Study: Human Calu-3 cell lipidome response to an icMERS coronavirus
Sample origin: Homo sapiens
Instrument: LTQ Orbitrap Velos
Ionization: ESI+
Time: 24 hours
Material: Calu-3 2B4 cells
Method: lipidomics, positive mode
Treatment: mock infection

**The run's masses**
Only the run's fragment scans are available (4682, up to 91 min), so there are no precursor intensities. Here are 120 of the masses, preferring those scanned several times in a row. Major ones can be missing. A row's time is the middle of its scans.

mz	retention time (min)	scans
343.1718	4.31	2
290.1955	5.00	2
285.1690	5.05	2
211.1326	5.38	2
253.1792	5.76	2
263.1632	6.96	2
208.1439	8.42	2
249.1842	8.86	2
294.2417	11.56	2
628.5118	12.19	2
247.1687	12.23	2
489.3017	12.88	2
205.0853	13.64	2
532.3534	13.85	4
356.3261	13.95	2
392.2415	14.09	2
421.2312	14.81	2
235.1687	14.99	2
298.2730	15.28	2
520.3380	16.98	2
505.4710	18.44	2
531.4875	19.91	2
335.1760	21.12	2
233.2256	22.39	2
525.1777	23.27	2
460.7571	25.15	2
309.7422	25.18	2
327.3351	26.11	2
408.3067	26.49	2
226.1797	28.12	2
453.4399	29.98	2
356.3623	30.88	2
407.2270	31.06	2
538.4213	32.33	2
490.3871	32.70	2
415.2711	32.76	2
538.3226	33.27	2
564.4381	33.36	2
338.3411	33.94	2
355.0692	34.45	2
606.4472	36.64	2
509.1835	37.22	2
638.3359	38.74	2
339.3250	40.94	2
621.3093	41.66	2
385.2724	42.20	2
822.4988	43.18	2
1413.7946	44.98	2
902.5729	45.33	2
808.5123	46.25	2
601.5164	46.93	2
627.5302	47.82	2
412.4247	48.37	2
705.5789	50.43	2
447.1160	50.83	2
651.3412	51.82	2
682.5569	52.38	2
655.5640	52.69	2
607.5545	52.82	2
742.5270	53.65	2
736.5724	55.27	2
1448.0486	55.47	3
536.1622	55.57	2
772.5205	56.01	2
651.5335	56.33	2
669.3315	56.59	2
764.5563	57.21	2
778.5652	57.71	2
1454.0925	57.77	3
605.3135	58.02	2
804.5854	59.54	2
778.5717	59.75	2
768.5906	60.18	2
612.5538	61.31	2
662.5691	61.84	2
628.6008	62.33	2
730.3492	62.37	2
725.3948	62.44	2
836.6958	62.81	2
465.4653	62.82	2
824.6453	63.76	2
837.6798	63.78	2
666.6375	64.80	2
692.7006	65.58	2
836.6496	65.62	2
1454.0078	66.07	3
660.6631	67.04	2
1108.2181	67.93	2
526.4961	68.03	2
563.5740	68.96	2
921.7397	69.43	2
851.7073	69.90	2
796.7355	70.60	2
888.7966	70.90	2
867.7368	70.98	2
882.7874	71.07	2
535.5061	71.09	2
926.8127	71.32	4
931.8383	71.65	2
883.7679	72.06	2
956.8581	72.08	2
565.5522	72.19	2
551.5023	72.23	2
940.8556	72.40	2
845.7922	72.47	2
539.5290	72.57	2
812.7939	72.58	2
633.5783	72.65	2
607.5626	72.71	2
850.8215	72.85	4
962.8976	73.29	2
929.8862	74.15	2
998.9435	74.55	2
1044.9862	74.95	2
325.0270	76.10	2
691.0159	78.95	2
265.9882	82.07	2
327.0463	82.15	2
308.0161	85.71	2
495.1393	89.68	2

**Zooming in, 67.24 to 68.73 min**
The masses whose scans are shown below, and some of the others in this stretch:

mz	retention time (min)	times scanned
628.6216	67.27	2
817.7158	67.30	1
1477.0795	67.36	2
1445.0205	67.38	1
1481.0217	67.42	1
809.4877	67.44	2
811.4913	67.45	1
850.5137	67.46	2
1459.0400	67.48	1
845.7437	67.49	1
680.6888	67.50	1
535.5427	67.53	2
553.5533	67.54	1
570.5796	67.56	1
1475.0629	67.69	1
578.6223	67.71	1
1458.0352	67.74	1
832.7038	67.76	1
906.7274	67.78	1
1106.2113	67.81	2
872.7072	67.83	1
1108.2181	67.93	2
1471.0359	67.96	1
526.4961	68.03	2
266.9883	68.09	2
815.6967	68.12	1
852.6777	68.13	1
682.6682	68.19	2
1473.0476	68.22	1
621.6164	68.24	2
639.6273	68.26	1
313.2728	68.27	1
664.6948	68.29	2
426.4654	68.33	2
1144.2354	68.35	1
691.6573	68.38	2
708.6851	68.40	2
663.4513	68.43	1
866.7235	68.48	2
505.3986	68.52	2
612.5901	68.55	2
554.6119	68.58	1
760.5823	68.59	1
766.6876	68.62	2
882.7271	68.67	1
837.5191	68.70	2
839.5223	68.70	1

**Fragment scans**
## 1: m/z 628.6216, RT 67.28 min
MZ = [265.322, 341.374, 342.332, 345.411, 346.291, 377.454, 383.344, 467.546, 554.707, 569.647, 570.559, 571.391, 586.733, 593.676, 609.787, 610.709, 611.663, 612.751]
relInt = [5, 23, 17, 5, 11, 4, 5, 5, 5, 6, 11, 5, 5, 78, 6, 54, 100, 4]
Tentative composition C39H82NO4+. A better scan would help confirm this.

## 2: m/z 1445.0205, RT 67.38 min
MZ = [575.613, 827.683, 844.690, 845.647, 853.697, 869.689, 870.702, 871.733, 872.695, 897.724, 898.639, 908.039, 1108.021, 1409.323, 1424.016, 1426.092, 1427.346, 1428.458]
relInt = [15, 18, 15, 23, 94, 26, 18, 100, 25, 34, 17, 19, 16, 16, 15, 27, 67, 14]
Tentative composition C77H149NNaO17P2+. Another ion of the same compound would help confirm this. Much of the strong signal is not assigned to this ion.

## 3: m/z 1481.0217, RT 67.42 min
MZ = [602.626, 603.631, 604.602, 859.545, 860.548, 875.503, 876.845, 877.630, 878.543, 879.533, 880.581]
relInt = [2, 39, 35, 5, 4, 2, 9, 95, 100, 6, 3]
Tentative composition C81H150NaO17P2+. The selected precursor is its M+1 isotope peak.

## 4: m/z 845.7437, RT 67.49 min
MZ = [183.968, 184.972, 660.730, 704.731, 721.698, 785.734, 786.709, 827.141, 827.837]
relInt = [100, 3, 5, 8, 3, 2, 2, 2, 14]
Tentative composition C49H102N2O6P+.

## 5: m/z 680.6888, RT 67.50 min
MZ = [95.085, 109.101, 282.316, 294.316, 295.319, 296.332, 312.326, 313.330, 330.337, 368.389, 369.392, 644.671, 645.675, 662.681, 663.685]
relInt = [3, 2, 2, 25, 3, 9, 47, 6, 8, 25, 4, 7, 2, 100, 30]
Probably Cer 44:0;O2, C44H89NO3, as [M+H]+. (p = 0.74).
Peaks: 662.681 C44H88NO2+ | 644.671 C44H86NO+ | 368.389 C24H50NO+ | 330.337 C20H44NO2+ | 312.326 C20H42NO+ | 296.332 C20H42N+ | 294.316 C20H40N+

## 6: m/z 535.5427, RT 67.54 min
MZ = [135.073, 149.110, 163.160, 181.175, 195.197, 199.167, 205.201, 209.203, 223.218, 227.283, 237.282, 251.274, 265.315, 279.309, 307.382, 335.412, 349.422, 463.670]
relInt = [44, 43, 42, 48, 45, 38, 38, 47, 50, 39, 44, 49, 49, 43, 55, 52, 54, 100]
Likely inorganic or metal-containing ion. A better scan would help confirm this. (p = 0.78)

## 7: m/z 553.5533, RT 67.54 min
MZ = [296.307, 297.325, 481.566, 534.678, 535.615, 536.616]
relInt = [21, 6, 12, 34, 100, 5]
Likely inorganic or metal-containing ion. (p = 0.65)

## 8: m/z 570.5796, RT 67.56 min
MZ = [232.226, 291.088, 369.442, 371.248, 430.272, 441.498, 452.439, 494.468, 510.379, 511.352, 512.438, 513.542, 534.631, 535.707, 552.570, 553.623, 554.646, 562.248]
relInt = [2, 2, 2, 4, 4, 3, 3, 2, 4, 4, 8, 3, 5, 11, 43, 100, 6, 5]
Tentative composition C36H76NO3+. A better scan would help confirm this.

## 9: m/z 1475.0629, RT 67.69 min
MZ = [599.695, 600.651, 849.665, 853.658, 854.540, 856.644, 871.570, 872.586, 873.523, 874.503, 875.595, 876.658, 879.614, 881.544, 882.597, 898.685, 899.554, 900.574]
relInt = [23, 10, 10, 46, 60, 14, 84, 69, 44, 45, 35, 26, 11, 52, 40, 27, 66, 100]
Tentative composition C81H154NO17P2+. Much of the strong signal is not assigned to this ion.

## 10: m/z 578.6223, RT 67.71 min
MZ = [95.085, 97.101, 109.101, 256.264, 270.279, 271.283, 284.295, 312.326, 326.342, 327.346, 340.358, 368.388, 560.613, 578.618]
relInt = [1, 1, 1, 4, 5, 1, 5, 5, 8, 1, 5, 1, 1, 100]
Formula candidates: C39H80NO+, score 0.87. The first would be C39H79NO as [M+H]+. If C39H80NO+: fragment formulas: 560.613 C39H78N+, 368.388 C24H50NO+, 340.358 C22H46NO+, 326.342 C21H44NO+, 312.326 C20H42NO+, 284.295 C18H38NO+, 270.279 C17H36NO+, 256.264 C16H34NO+, 109.101 C8H13+, 97.101 C7H13+, 95.085 C7H11+. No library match.

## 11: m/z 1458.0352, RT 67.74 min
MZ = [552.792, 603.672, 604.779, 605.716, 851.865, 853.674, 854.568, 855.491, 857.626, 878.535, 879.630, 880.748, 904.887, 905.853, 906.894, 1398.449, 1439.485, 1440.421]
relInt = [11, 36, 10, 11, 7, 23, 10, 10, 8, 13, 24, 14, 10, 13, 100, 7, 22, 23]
Tentative composition C81H151O17P2+. Another ion of the same compound would help confirm this. Much of the strong signal is not assigned to this ion.

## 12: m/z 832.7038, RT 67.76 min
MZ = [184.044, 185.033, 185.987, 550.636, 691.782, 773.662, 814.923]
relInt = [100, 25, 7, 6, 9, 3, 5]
Tentative composition C48H97NO7P+. The selected precursor is its M+2 isotope peak. (p = 0.69)

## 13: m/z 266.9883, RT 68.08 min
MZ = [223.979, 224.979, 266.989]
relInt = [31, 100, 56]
Likely inorganic or metal-containing ion. (p = 0.80)

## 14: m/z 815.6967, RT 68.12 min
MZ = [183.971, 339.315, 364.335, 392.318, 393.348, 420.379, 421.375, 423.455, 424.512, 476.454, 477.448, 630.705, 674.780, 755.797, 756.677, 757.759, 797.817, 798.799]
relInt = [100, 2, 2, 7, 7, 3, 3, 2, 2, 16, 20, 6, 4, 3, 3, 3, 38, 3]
Tentative composition C47H96N2O6P+. Much of the strong signal is not assigned to this ion.

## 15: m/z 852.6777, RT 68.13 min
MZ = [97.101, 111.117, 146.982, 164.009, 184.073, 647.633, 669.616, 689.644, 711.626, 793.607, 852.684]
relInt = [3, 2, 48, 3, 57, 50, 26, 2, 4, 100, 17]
C48H96NNaO7P+; most likely C48H96NO7P as [M+Na]+. No structure assigned. (p = 0.76). Likely class: Glycerophospholipids.
Peaks: 852.684 precursor | 793.607 C45H87NaO7P+ | 146.982 C2H5NaO4P+

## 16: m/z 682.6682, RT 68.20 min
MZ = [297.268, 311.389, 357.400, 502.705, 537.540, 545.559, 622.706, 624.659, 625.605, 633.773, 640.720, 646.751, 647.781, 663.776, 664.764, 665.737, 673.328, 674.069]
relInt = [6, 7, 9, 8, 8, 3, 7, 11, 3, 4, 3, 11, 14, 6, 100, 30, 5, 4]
Likely inorganic or metal-containing ion. (p = 0.65)

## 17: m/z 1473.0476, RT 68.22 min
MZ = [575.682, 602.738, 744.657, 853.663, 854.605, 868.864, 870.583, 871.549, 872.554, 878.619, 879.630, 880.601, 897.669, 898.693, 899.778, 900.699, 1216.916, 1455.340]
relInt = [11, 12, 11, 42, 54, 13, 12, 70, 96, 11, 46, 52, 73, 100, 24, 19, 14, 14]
Tentative composition C81H152NO17P2+. Much of the strong signal is not assigned to this ion.

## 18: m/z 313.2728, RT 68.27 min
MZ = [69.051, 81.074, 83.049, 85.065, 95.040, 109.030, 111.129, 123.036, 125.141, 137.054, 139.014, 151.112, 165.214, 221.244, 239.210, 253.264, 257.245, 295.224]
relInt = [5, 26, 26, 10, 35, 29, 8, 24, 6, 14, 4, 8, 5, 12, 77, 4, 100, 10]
Tentative composition C19H37O3+.

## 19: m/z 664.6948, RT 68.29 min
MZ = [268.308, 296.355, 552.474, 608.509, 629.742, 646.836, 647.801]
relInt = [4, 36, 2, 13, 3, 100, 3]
Composition C44H90NO2+; not identified further. A better scan would help confirm this. Much of the strong signal is not assigned to this ion.

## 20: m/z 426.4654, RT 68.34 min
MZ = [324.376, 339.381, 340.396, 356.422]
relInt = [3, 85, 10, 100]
Composition C28H60NO+; not identified further. A better scan would help confirm this. Much of the strong signal is not assigned to this ion.

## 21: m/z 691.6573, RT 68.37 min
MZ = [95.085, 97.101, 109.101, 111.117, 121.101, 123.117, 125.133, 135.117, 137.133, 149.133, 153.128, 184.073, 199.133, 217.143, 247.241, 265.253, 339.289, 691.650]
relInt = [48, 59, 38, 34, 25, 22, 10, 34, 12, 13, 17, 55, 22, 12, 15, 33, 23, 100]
Low-mass fragments fit 153.128 C10H17O+, 149.133 C11H17+, 137.133 C10H17+, 135.117 C10H15+, 125.133 C9H17+, 123.117 C9H15+, 121.101 C9H13+, 111.117 C8H15+, 109.101 C8H13+, 97.101 C7H13+, 95.085 C7H11+. No confident formula. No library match.

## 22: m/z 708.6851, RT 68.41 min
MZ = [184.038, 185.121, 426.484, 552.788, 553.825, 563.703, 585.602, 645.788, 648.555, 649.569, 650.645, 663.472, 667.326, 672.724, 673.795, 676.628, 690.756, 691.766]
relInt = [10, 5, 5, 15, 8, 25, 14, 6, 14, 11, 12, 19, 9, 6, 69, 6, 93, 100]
Tentative composition C45H90NO4+. A better scan would help confirm this. Much of the strong signal is not assigned to this ion.

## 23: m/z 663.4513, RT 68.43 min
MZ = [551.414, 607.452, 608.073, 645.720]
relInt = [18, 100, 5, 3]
Composition C42H64O4P+; not identified further. A better scan would help confirm this. Much of the strong signal is not assigned to this ion.

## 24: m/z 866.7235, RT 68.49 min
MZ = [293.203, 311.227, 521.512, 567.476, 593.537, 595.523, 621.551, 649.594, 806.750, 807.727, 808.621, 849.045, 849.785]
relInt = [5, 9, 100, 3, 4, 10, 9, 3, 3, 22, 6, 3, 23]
Tentative composition C55H96NO6+. A better scan would help confirm this.

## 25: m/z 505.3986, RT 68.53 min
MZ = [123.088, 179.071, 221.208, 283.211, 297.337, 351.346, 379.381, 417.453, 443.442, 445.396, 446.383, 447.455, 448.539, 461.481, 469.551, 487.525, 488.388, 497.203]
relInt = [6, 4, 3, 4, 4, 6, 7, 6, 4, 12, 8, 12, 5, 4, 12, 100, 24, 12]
Tentative composition C30H53N2O4+. A better scan would help confirm this.

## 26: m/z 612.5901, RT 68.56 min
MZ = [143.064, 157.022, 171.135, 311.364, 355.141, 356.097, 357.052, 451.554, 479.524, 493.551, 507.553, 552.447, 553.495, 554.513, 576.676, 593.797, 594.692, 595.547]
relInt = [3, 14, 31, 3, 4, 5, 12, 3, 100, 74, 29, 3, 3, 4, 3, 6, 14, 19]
Tentative composition C38H78NO4+.

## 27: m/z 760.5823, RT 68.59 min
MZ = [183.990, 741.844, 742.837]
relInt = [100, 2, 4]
Composition C42H83NO8P+; not identified further. A better scan would help confirm this. Much of the strong signal is not assigned to this ion.

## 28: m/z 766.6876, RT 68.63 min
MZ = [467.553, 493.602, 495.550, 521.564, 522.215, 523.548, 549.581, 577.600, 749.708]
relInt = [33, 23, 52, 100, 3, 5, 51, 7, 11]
Composition C47H92NO6+; not identified further. A better scan would help confirm this.

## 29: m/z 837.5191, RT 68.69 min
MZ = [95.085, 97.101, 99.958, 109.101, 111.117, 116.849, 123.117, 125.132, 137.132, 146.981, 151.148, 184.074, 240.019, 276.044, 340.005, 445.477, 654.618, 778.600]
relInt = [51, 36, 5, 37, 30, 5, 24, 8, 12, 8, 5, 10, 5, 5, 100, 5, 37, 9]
Low-mass fragments fit 137.132 C10H17+, 125.132 C9H17+, 123.117 C9H15+, 111.117 C8H15+, 109.101 C8H13+, 97.101 C7H13+, 95.085 C7H11+. No confident formula. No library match.

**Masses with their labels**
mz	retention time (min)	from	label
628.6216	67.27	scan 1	tentatively C39H82NO4+
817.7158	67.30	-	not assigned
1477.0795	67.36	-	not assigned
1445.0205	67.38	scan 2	tentatively C77H149NNaO17P2+ (the spectrum may be mixed)
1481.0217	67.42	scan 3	perhaps an isotope peak of C81H150NaO17P2+
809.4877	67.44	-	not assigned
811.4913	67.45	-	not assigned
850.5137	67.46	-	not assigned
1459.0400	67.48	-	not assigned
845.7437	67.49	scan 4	tentatively C49H102N2O6P+
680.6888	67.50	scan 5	likely Cer 44:0;O2, C44H89NO3 [M+H]+
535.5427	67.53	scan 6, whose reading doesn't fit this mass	not assigned
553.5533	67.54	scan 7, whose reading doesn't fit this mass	not assigned
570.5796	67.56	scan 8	tentatively C36H76NO3+
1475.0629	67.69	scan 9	tentatively C81H154NO17P2+ (the spectrum may be mixed)
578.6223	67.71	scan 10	not assigned
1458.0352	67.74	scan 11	tentatively C81H151O17P2+ (the spectrum may be mixed)
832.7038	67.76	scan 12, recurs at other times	perhaps an isotope peak of C48H97NO7P+ (perhaps background, or a peak's tail)
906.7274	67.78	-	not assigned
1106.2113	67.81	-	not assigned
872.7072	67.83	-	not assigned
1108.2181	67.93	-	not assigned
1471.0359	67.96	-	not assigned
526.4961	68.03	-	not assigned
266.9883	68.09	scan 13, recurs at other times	probably an inorganic or metal-containing ion (perhaps background, or a peak's tail)
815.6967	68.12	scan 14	tentatively C47H96N2O6P+ (the spectrum may be mixed)
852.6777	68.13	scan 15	probably C48H96NO7P [M+Na]+
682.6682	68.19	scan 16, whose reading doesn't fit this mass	not assigned
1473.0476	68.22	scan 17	tentatively C81H152NO17P2+ (the spectrum may be mixed)
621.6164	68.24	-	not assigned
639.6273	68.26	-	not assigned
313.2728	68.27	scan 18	tentatively C19H37O3+
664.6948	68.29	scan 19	probably C44H90NO2+ (the spectrum may be mixed)
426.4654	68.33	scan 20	probably C28H60NO+ (the spectrum may be mixed)
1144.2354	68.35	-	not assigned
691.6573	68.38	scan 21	not assigned
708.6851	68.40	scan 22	tentatively C45H90NO4+ (the spectrum may be mixed)
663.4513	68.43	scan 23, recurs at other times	probably C42H64O4P+ (the spectrum may be mixed) (perhaps background, or a peak's tail)
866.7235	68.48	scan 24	tentatively C55H96NO6+
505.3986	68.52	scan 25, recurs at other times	tentatively C30H53N2O4+ (perhaps background, or a peak's tail)
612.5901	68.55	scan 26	tentatively C38H78NO4+
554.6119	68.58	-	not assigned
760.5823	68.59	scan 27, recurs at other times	probably C42H83NO8P+ (the spectrum may be mixed) (perhaps background, or a peak's tail)
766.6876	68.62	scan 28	probably C47H92NO6+
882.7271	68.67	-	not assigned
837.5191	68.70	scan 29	not assigned
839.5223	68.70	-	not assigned